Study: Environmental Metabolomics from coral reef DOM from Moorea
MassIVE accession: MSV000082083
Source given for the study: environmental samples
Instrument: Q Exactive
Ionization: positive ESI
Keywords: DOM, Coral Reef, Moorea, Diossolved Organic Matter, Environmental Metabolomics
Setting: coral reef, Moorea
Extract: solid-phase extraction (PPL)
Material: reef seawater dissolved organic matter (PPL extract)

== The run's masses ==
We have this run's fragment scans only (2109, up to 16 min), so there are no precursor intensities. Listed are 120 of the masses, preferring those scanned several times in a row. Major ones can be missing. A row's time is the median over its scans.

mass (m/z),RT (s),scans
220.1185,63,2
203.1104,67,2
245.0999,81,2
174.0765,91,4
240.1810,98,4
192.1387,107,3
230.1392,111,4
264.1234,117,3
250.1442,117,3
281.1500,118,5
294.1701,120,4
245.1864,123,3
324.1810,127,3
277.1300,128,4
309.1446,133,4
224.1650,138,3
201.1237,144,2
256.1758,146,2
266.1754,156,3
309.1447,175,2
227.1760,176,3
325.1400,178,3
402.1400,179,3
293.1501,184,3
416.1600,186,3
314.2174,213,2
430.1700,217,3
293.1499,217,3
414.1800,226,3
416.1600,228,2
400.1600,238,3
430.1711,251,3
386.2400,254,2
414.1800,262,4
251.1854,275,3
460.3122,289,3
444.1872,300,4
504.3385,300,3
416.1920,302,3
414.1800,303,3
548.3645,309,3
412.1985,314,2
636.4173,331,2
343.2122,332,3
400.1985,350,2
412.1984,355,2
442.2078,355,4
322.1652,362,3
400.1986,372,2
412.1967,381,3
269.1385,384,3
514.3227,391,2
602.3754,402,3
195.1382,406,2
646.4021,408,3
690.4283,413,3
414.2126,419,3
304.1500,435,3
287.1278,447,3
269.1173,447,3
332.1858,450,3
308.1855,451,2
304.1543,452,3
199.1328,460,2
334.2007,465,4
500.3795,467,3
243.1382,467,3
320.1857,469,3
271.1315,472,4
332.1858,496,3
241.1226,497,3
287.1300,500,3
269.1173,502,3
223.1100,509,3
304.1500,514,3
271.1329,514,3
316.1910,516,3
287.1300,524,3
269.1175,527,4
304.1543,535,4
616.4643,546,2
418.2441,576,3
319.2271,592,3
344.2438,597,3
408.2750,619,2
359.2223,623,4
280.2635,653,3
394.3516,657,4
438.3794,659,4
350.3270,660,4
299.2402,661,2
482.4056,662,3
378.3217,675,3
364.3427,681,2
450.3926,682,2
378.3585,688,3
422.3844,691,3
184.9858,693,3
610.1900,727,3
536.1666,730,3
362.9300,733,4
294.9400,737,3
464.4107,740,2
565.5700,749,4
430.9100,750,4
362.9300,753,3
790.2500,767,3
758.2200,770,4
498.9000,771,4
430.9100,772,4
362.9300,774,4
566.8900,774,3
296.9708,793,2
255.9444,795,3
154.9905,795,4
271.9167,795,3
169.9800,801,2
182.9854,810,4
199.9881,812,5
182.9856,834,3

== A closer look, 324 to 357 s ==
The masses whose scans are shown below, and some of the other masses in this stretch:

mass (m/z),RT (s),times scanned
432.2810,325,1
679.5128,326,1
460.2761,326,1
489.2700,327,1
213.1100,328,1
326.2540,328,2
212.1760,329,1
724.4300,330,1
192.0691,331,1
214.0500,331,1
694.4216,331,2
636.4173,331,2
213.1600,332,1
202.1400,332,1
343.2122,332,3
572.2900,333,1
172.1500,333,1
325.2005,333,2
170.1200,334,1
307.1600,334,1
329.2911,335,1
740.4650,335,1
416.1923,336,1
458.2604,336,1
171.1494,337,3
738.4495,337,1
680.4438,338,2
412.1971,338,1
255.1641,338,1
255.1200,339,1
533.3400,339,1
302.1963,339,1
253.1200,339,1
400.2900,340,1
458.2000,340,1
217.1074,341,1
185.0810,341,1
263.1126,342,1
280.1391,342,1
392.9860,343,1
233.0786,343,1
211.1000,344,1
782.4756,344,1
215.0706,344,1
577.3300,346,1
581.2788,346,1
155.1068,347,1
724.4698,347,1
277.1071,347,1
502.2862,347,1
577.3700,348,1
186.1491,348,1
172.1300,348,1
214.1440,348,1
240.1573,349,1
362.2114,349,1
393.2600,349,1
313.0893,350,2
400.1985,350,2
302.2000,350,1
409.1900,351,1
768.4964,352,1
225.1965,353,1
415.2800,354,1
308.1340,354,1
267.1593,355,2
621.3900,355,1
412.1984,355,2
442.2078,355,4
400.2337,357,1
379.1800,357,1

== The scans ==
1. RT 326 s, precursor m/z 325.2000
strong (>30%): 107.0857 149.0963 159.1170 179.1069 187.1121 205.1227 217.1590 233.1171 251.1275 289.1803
The ion is C18H29O5+.
Assigned peaks: 289.1803 C18H25O3+; 251.1275 C14H19O4+; 217.1590 C15H21O+; 205.1227 C13H17O2+; 179.1069 C11H15O2+; 159.1170 C12H15+; 149.0963 C10H13O+; 107.0857 C8H11+

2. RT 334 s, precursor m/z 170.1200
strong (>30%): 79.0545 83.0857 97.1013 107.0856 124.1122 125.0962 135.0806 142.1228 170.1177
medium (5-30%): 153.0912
Ion C9H16NO2+, likely [M+H]+ of C9H15NO2; structure open.
Assigned peaks: 170.1177 C9H16NO2+ precursor; 153.0912 C9H13O2+; 142.1228 C8H16NO+; 135.0806 C9H11O+; 125.0962 C8H13O+; 124.1122 C8H14N+; 107.0856 C8H11+; 97.1013 C7H13+; 83.0857 C6H11+; 79.0545 C6H7+

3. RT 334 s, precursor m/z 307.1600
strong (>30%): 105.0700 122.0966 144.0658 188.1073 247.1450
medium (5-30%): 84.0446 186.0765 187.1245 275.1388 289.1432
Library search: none. No confident formula. Small ions: 144.0658 C6H10NO3+, 122.0966 C8H12N+, 105.0700 C8H9+, 84.0446 C4H6NO+. Often a marker: 84.0446 (glutamate or glutamine fragment); isomers are possible.

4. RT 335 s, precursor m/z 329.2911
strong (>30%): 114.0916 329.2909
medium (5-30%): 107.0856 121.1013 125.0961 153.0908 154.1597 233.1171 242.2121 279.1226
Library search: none. No confident formula. Small ions: 125.0961 C8H13O+, 121.1013 C9H13+, 114.0916 C6H12NO+, 107.0856 C8H11+.

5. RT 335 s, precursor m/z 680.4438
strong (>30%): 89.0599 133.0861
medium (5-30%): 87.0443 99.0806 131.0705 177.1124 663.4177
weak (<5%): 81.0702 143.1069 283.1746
[M+NH4]+ of C30H62O15; a weak lead is OCCOCCOCCOCCOCCOCCOCCCCOCCOCCOCCOCCOCCOCCOCCO or something close to it. Likely class: Organooxygen compounds.
Assigned peaks: 663.4177 C30H63O15+; 283.1746 C12H27O7+; 177.1124 C8H17O4+; 143.1069 C8H15O2+; 133.0861 C6H13O3+; 131.0705 C6H11O3+; 99.0806 C6H11O+; 89.0599 C4H9O2+; 87.0443 C4H7O2+; 81.0702 C6H9+

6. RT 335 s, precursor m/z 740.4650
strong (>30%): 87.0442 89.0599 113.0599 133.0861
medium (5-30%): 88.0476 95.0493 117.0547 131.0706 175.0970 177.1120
Tentatively HO-PEG16-OH, OCCOCCOCCOCCOCCOCCOCCOCCOCCOCCOCCOCCOCCOCCOCCOCCO (C32H66O17, [M+NH4]+). Likely class: Organooxygen compounds.
Assigned peaks: 177.1120 C8H17O4+; 175.0970 C8H15O4+; 133.0861 C6H13O3+; 131.0706 C6H11O3+; 117.0547 C5H9O3+; 113.0599 C6H9O2+; 95.0493 C6H7O+; 89.0599 C4H9O2+; 87.0442 C4H7O2+
Possible structures for C32H66O17 [M+NH4]+ (probability): HO-PEG16-OH, OCCOCCOCCOCCOCCOCCOCCOCCOCCOCCOCCOCCOCCOCCOCCOCCO, p=0.60; CCOC(O)COCCOCCOCCOCCOCCOCCOCCOCCOCCOCCOCCOCCOCCOCCO, p=0.05; other, p=0.35

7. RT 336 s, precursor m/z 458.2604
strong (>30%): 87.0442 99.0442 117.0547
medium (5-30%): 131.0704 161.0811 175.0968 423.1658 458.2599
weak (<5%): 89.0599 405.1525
Ion C19H40NO11+, likely [M+NH4]+ of C19H36O11; structure open. Likely class: Carboxylic acids and derivatives.
Assigned peaks: 458.2599 C19H40NO11+ precursor; 175.0968 C8H15O4+; 161.0811 C7H13O4+; 131.0704 C6H11O3+; 117.0547 C5H9O3+; 99.0442 C5H7O2+; 87.0442 C4H7O2+
Possible structures for C19H36O11 [M+NH4]+ (probability): COC(=O)CCOCCOCCOCCOCCOCCOCCOCCC(=O)O, p=0.22; COC(=O)CCOCCOCCOCCOCCOCCOCCOCC(=O)OC, p=0.14; other, p=0.64

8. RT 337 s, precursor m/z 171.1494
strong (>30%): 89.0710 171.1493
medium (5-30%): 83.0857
Ion C9H19N2O+, likely [M+H]+ of C9H18N2O; structure open.
Assigned peaks: 171.1493 C9H19N2O+ precursor; 89.0710 C3H9N2O+; 83.0857 C6H11+
Possible structures for C9H18N2O [M+H]+ (probability): 2-amino-N-cyclohexylpropanamide, CC(N)C(=O)NC1CCCCC1, p=0.08; 2-(methylamino)-N-(1-methylcyclopentyl)acetamide, CNCC(=O)NC1(C)CCCC1, p=0.04; 1-Cyclohexyl-3-ethylurea, CCNC(=O)NC1CCCCC1, p=0.04; other, p=0.84

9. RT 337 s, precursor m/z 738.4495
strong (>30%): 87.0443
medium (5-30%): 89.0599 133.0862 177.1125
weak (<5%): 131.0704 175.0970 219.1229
Ion C32H68NO17+, likely [M+NH4]+ of C32H64O17; structure open. Likely class: Organooxygen compounds.
Assigned peaks: 177.1125 C8H17O4+; 133.0862 C6H13O3+; 131.0704 C6H11O3+; 89.0599 C4H9O2+; 87.0443 C4H7O2+
Possible structures for C32H64O17 [M+NH4]+ (probability): CC(=O)OCCOCCOCCOCCOCCOCCOCCOCCOCCOCCOCCOCCOCCOCCOCCO, p=0.44; other, p=0.56

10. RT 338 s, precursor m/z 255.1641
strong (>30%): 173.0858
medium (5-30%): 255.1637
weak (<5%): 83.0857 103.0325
Ion C12H23N4S+, likely [M+H]+ of C12H22N4S; structure open.
Assigned peaks: 255.1637 C12H23N4S+ precursor; 173.0858 C6H13N4S+; 103.0325 C3H7N2S+

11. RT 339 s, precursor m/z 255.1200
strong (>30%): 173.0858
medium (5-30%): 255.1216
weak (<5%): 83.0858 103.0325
Tentative composition C11H20NaO5+. This scan alone may not settle the call. Some main peaks are unassigned, so the spectrum may be mixed.

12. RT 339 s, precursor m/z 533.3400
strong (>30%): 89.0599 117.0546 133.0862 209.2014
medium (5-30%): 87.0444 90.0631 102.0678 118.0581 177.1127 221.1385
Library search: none. No confident formula. Small ions: 133.0862 C6H13O3+, 117.0546 C5H9O3+, 89.0599 C4H9O2+, 87.0444 C4H7O2+. Often a marker: 133.0862 (polyethylene glycol unit), 89.0599 (polyethylene glycol unit); isomers are possible.

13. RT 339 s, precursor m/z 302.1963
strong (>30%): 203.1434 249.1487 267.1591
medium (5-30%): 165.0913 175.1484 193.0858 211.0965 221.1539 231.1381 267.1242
Ion C15H28NO5+, likely [M+NH4]+ of C15H24O5; structure open.
Assigned peaks: 267.1591 C15H23O4+; 249.1487 C15H21O3+; 231.1381 C15H19O2+; 221.1539 C14H21O2+; 203.1434 C14H19O+; 175.1484 C13H19+; 165.0913 C10H13O2+

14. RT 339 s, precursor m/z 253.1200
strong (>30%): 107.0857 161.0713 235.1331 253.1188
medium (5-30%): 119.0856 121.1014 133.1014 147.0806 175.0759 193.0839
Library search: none. No confident formula. Small ions: 133.1014 C10H13+, 121.1014 C9H13+, 119.0856 C9H11+, 107.0857 C8H11+.

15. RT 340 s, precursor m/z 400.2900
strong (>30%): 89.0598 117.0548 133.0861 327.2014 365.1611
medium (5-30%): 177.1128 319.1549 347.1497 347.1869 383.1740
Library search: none. No confident formula. Small ions: 133.0861 C6H13O3+, 117.0548 C5H9O3+, 89.0598 C4H9O2+. Often a marker: 133.0861 (polyethylene glycol unit), 89.0598 (polyethylene glycol unit); isomers are possible.

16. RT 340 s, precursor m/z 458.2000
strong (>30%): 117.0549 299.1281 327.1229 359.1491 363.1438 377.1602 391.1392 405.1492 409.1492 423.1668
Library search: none. No confident formula. Small ions: 117.0549 C5H9O3+.

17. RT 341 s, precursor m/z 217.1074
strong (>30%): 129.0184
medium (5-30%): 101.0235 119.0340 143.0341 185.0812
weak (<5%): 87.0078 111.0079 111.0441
Ion C10H17O5+, likely [M+H]+ of C10H16O5; structure open. Likely class: Keto acids and derivatives.
Assigned peaks: 185.0812 C9H13O4+; 143.0341 C6H7O4+; 129.0184 C5H5O4+; 119.0340 C4H7O4+; 101.0235 C4H5O3+

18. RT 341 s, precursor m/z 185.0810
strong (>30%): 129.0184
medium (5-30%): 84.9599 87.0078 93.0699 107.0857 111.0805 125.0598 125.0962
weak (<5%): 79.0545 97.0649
The ion is C9H13O4+.
Assigned peaks: 129.0184 C5H5O4+; 125.0598 C7H9O2+; 111.0805 C7H11O+; 107.0857 C8H11+; 97.0649 C6H9O+; 93.0699 C7H9+; 87.0078 C3H3O3+; 79.0545 C6H7+

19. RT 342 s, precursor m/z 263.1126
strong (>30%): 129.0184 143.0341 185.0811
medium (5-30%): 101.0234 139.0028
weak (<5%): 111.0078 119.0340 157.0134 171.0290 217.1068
Ion C11H19O7+, likely [M+H]+ of C11H18O7; structure open. Likely class: Carboxylic acids and derivatives.
Assigned peaks: 185.0811 C9H13O4+; 143.0341 C6H7O4+; 129.0184 C5H5O4+; 119.0340 C4H7O4+; 101.0234 C4H5O3+
Possible structures for C11H18O7 [M+H]+ (probability): CCCCOC(=O)CC(O)(CC(=O)OC)C(=O)O (in silico), p=0.05; CCCCOC(=O)CC(O)(CC(=O)O)C(=O)OC (in silico), p=0.04; CCCOC(=O)CC(O)(CC(=O)OC)C(=O)OC, p=0.03; other, p=0.88

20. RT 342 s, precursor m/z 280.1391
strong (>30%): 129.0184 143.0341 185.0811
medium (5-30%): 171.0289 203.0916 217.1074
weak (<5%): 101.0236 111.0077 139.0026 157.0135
Elutes with scan 19, and the two masses fit one molecule, C11H18O7, as [M+H]+ there and [M+NH4]+ here. The ion is then C11H22NO7+.
Assigned peaks: 217.1074 C10H17O5+; 203.0916 C9H15O5+; 185.0811 C9H13O4+; 143.0341 C6H7O4+; 129.0184 C5H5O4+; 101.0236 C4H5O3+
Possible structures for C11H18O7 [M+NH4]+ (probability): CCCCOC(=O)CC(O)(CC(=O)OC)C(=O)O (in silico), p=0.07; CCCCOC(=O)CC(O)(CC(=O)O)C(=O)OC (in silico), p=0.06; other, p=0.87

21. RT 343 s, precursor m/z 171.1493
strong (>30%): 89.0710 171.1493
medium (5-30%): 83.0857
Ion C9H19N2O+, likely [M+H]+ of C9H18N2O; structure open.
Assigned peaks: 171.1493 C9H19N2O+ precursor; 89.0710 C3H9N2O+; 83.0857 C6H11+
Possible structures for C9H18N2O [M+H]+ (probability): 2-amino-N-cyclohexylpropanamide, CC(N)C(=O)NC1CCCCC1, p=0.08; 2-(methylamino)-N-(1-methylcyclopentyl)acetamide, CNCC(=O)NC1(C)CCCC1, p=0.04; 1-Cyclohexyl-3-ethylurea, CCNC(=O)NC1CCCCC1, p=0.04; other, p=0.84

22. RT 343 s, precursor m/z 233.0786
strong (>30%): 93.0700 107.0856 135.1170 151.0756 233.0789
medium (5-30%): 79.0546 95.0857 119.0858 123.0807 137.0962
Ion C11H14NaO4+, likely [M+Na]+ of C11H14O4; structure open. This scan alone may not settle the call.
Assigned peaks: 233.0789 C11H14NaO4+ precursor; 151.0756 C9H11O2+; 137.0962 C9H13O+; 123.0807 C8H11O+; 119.0858 C9H11+; 107.0856 C8H11+; 95.0857 C7H11+; 93.0700 C7H9+; 79.0546 C6H7+

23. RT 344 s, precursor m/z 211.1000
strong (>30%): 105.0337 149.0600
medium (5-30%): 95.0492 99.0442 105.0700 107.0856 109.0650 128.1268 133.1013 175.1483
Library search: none. No confident formula. Small ions: 133.1013 C10H13+, 107.0856 C8H11+, 105.0700 C8H9+.

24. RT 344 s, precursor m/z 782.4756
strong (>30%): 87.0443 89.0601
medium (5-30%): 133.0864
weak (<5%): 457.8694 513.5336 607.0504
Tentative composition C34H72NO18+.
Assigned peaks: 133.0864 C6H13O3+; 89.0601 C4H9O2+; 87.0443 C4H7O2+
Possible structures (probability): CC(=O)OCCOCCOCCOCCOCCOCCOCCOCCOCCOCCOCCOCCOCCOCCOCCOCCO as [M+NH4]+, p=0.46; NOCCOCCOCCOCCOCCOCCOCCOCCOCCOCCOCCOCCOCCOCCOCCOCCOCCO as [M+H]+, p=0.04; other, p=0.50

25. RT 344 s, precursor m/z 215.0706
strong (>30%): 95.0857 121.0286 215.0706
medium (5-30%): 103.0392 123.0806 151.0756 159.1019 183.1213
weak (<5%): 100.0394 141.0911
Ion C13H11O3+, likely [M+H]+ of C13H10O3; structure open. Likely class: Benzene and substituted derivatives.
Assigned peaks: 215.0706 C13H11O3+ precursor; 121.0286 C7H5O2+
Possible structures for C13H10O3 [M+H]+ (probability): Phenyl salicylate, O=C(Oc1ccccc1)c1ccccc1O, p=0.15; 4,4'-Dihydroxybenzophenone, O=C(c1ccc(O)cc1)c1ccc(O)cc1, p=0.10; 2,4'-Dihydroxybenzophenone, O=C(c1ccc(O)cc1)c1ccccc1O, p=0.05; other, p=0.70

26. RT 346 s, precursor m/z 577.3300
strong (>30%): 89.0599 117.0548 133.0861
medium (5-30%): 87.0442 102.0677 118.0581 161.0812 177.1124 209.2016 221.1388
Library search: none. No confident formula. Small ions: 161.0812 C7H13O4+, 133.0861 C6H13O3+, 117.0548 C5H9O3+, 89.0599 C4H9O2+, 87.0442 C4H7O2+. Often a marker: 133.0861 (polyethylene glycol unit), 89.0599 (polyethylene glycol unit); isomers are possible.

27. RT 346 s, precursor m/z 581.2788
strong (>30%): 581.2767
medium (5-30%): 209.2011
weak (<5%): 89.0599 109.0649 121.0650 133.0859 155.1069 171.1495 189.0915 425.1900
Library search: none. No confident formula. Small ions: 171.1495 C9H19N2O+, 155.1069 C9H15O2+, 133.0859 C6H13O3+, 121.0650 C8H9O+, 109.0649 C7H9O+, 89.0599 C4H9O2+.

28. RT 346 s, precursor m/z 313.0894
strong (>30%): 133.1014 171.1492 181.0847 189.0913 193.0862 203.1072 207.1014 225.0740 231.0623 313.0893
Tentative composition C12H18NaO8+. Likely class: Carboxylic acids and derivatives.
Assigned peaks: 313.0893 C12H18NaO8+ precursor; 225.0740 C9H14NaO5+; 193.0862 C11H13O3+; 181.0847 C8H14NaO3+; 133.1014 C10H13+
Possible structures for C12H18O8 [M+Na]+ (probability): tetramethyl butane-1,1,4,4-tetracarboxylate, COC(=O)C(CCC(C(=O)OC)C(=O)OC)C(=O)OC, p=0.38; tetramethyl 2-methylpropane-1,1,3,3-tetracarboxylate, COC(=O)C(C(=O)OC)C(C)C(C(=O)OC)C(=O)OC, p=0.05; other, p=0.57

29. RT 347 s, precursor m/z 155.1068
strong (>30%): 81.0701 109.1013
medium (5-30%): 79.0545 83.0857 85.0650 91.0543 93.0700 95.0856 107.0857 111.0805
The ion is C9H15O2+.
Assigned peaks: 111.0805 C7H11O+; 109.1013 C8H13+; 107.0857 C8H11+; 95.0856 C7H11+; 93.0700 C7H9+; 91.0543 C7H7+; 85.0650 C5H9O+; 83.0857 C6H11+; 81.0701 C6H9+; 79.0545 C6H7+

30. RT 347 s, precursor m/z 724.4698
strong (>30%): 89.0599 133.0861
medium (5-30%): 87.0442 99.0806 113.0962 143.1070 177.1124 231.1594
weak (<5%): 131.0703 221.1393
Tentative composition C32H70NO16+.
Assigned peaks: 231.1594 C12H23O4+; 221.1393 C10H21O5+; 177.1124 C8H17O4+; 143.1070 C8H15O2+; 133.0861 C6H13O3+; 131.0703 C6H11O3+; 113.0962 C7H13O+; 99.0806 C6H11O+; 89.0599 C4H9O2+; 87.0442 C4H7O2+
Possible structures for C32H66O16 [M+NH4]+ (probability): OCCOCCOCCOCCOCCOCCOCCOCCCCOCCOCCOCCOCCOCCOCCOCCO (in silico), p=0.11; CCOCCOCCOCCOCCOCCOCCOCCOCCOCCOCCOCCOCCOCCOCCOCCO, p=0.04; other, p=0.85

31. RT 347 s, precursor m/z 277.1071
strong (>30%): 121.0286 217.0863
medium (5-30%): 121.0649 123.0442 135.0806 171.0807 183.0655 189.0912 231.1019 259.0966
Ion C15H17O5+, likely [M+H]+ of C15H16O5; structure open.
Assigned peaks: 259.0966 C15H15O4+; 231.1019 C14H15O3+; 217.0863 C13H13O3+; 189.0912 C12H13O2+; 183.0655 C9H11O4+; 171.0807 C12H11O+; 135.0806 C9H11O+; 123.0442 C7H7O2+; 121.0649 C8H9O+; 121.0286 C7H5O2+

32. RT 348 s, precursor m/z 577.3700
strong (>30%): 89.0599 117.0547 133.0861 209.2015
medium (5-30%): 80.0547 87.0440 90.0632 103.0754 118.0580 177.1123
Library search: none. Formula candidates: C28H53N2O10+, score 0.69. Top candidate: [M+NH4]+ of C28H49NO10. If C28H53N2O10+: assigned product ions: 209.2015 C13H25N2+, 177.1123 C8H17O4+, 133.0861 C6H13O3+, 117.0547 C5H9O3+, 103.0754 C5H11O2+, 89.0599 C4H9O2+, 87.0440 C4H7O2+.

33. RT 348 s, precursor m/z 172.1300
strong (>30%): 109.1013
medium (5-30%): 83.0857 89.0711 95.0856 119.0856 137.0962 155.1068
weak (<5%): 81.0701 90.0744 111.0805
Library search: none. No confident formula.

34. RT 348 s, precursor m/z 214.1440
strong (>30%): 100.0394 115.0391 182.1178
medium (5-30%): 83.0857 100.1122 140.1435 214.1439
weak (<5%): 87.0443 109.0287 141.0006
The ion is C11H20NO3+. Likely class: Fatty Acyls.
Assigned peaks: 214.1439 C11H20NO3+ precursor; 182.1178 C10H16NO2+; 140.1435 C9H18N+; 115.0391 C5H7O3+; 100.1122 C6H14N+; 100.0394 C4H6NO2+; 83.0857 C6H11+

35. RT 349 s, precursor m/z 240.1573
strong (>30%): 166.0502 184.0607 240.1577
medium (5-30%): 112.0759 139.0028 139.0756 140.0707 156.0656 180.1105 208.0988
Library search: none. No confident formula.

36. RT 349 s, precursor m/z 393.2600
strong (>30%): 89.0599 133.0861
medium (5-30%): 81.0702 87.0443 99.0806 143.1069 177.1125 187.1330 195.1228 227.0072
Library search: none. Formula candidates: C18H37N2O7+, score 0.29. Small ions: 143.1069 C8H15O2+, 133.0861 C6H13O3+, 99.0806 C6H11O+, 89.0599 C4H9O2+, 87.0443 C4H7O2+, 81.0702 C6H9+. Often a marker: 133.0861 (polyethylene glycol unit), 89.0599 (polyethylene glycol unit); isomers are possible.

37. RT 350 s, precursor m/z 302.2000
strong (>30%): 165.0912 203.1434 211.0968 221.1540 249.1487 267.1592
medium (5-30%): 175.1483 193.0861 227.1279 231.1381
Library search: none. No confident formula.

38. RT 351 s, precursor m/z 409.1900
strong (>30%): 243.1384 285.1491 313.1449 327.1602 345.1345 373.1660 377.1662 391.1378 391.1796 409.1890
Likely calcium adduct ion: CaC17H36NO5Cl+. This scan alone may not settle the call.

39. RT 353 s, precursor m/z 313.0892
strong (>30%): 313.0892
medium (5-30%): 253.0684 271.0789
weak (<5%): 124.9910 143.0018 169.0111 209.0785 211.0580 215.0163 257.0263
Tentative composition C12H18NaO8+. This scan alone may not settle the call.
Assigned peaks: 313.0892 C12H18NaO8+ precursor; 271.0789 C10H16NaO7+; 253.0684 C10H14NaO6+; 211.0580 C8H12NaO5+; 209.0785 C9H14NaO4+; 169.0111 C5H6NaO5+
Possible structures for C12H18O8 [M+Na]+ (probability): COC(=O)CCC(=O)OCCOC(=O)CCC(=O)OC, p=0.09; 2-(2-acetyloxypropanoyloxy)ethyl 2-acetyloxypropanoate, CC(=O)OC(C)C(=O)OCCOC(=O)C(C)OC(C)=O, p=0.06; 2,3-diacetyloxypropyl 2-acetyloxypropanoate, CC(=O)OCC(COC(=O)C(C)OC(C)=O)OC(C)=O, p=0.05; 2-(3-acetyloxypropanoyloxy)ethyl 3-acetyloxypropanoate, CC(=O)OCCC(=O)OCCOC(=O)CCOC(C)=O, p=0.05; other, p=0.75

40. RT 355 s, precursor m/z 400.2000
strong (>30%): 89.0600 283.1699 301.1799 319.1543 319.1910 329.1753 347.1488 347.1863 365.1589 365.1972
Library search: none. No confident formula. Small ions: 89.0600 C4H9O2+. Often a marker: 89.0600 (polyethylene glycol unit); isomers are possible.

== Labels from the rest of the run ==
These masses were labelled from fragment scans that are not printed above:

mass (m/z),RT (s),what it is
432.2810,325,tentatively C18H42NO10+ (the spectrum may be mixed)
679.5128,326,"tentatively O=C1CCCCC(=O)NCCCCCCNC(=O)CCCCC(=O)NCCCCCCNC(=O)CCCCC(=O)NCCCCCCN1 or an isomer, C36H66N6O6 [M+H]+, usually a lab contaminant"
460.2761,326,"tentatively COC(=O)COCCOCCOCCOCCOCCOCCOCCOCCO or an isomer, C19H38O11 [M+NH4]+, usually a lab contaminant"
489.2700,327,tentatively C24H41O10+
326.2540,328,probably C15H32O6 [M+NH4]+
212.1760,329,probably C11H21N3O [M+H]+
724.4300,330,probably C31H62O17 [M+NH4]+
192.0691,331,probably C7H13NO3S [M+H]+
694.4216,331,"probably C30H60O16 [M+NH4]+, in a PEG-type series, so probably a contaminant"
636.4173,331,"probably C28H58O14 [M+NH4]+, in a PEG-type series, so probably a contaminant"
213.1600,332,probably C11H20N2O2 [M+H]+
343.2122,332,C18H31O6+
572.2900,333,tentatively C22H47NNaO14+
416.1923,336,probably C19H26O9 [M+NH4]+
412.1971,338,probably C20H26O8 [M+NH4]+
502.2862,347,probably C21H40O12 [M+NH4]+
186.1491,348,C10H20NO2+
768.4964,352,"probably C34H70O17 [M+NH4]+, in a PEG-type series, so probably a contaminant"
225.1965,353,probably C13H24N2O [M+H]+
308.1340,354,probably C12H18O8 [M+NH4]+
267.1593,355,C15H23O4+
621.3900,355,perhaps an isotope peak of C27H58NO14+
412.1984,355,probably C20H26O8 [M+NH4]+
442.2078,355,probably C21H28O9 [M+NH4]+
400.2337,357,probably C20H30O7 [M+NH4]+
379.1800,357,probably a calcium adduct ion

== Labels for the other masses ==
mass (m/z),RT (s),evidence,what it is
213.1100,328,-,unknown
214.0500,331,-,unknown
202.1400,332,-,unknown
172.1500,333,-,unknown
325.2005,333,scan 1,C18H29O5+
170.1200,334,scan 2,probably C9H15NO2 [M+H]+
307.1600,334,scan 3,unknown
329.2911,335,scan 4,unknown
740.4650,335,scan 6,"tentatively HO-PEG16-OH, C32H66O17 [M+NH4]+, usually a lab contaminant"
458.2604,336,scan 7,probably C19H36O11 [M+NH4]+
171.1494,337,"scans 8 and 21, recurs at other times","probably C9H18N2O [M+H]+ (perhaps background, or a peak's tail)"
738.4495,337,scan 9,"probably C32H64O17 [M+NH4]+, in a PEG-type series, so probably a contaminant"
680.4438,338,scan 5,"tentatively OCCOCCOCCOCCOCCOCCOCCCCOCCOCCOCCOCCOCCOCCOCCO or an isomer, C30H62O15 [M+NH4]+, usually a lab contaminant"
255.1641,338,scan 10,probably C12H22N4S [M+H]+
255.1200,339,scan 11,tentatively C11H20NaO5+ (the spectrum may be mixed)
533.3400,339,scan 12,unknown
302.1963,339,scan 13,probably C15H24O5 [M+NH4]+
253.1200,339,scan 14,unknown
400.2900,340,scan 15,unknown
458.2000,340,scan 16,unknown
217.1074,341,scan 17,probably C10H16O5 [M+H]+
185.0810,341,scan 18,C9H13O4+
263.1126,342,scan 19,probably C11H18O7 [M+H]+
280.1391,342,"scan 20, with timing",probably [M+NH4]+ of the molecule that gives 263.1126 (C11H18O7)
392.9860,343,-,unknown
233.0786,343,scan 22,probably C11H14O4 [M+Na]+
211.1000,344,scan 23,unknown
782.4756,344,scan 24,"tentatively C34H72NO18+, in a PEG-type series, so probably a contaminant"
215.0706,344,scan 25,probably C13H10O3 [M+H]+
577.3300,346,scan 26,unknown
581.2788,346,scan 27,unknown
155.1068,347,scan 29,C9H15O2+
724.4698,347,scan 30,"tentatively C32H70NO16+, in a PEG-type series, so probably a contaminant"
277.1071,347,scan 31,probably C15H16O5 [M+H]+
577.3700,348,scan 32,unknown
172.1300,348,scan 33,unknown
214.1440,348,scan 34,C11H20NO3+
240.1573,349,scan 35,unknown
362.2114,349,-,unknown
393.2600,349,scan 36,unknown
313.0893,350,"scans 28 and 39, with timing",probably [M+Na]+ of the molecule that gives 308.1340 (C12H18O8)
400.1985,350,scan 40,unknown
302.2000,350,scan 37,unknown
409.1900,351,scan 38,probably a calcium adduct ion
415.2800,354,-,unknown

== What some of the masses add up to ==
- At 342 s, 2 masses probably come from one molecule, C11H18O7: 263.1126 [M+H]+ and 280.1391 [M+NH4]+.
- At 354 s, 2 masses probably come from one molecule, C12H18O8: 308.1340 [M+NH4]+ and 313.0893 [M+Na]+.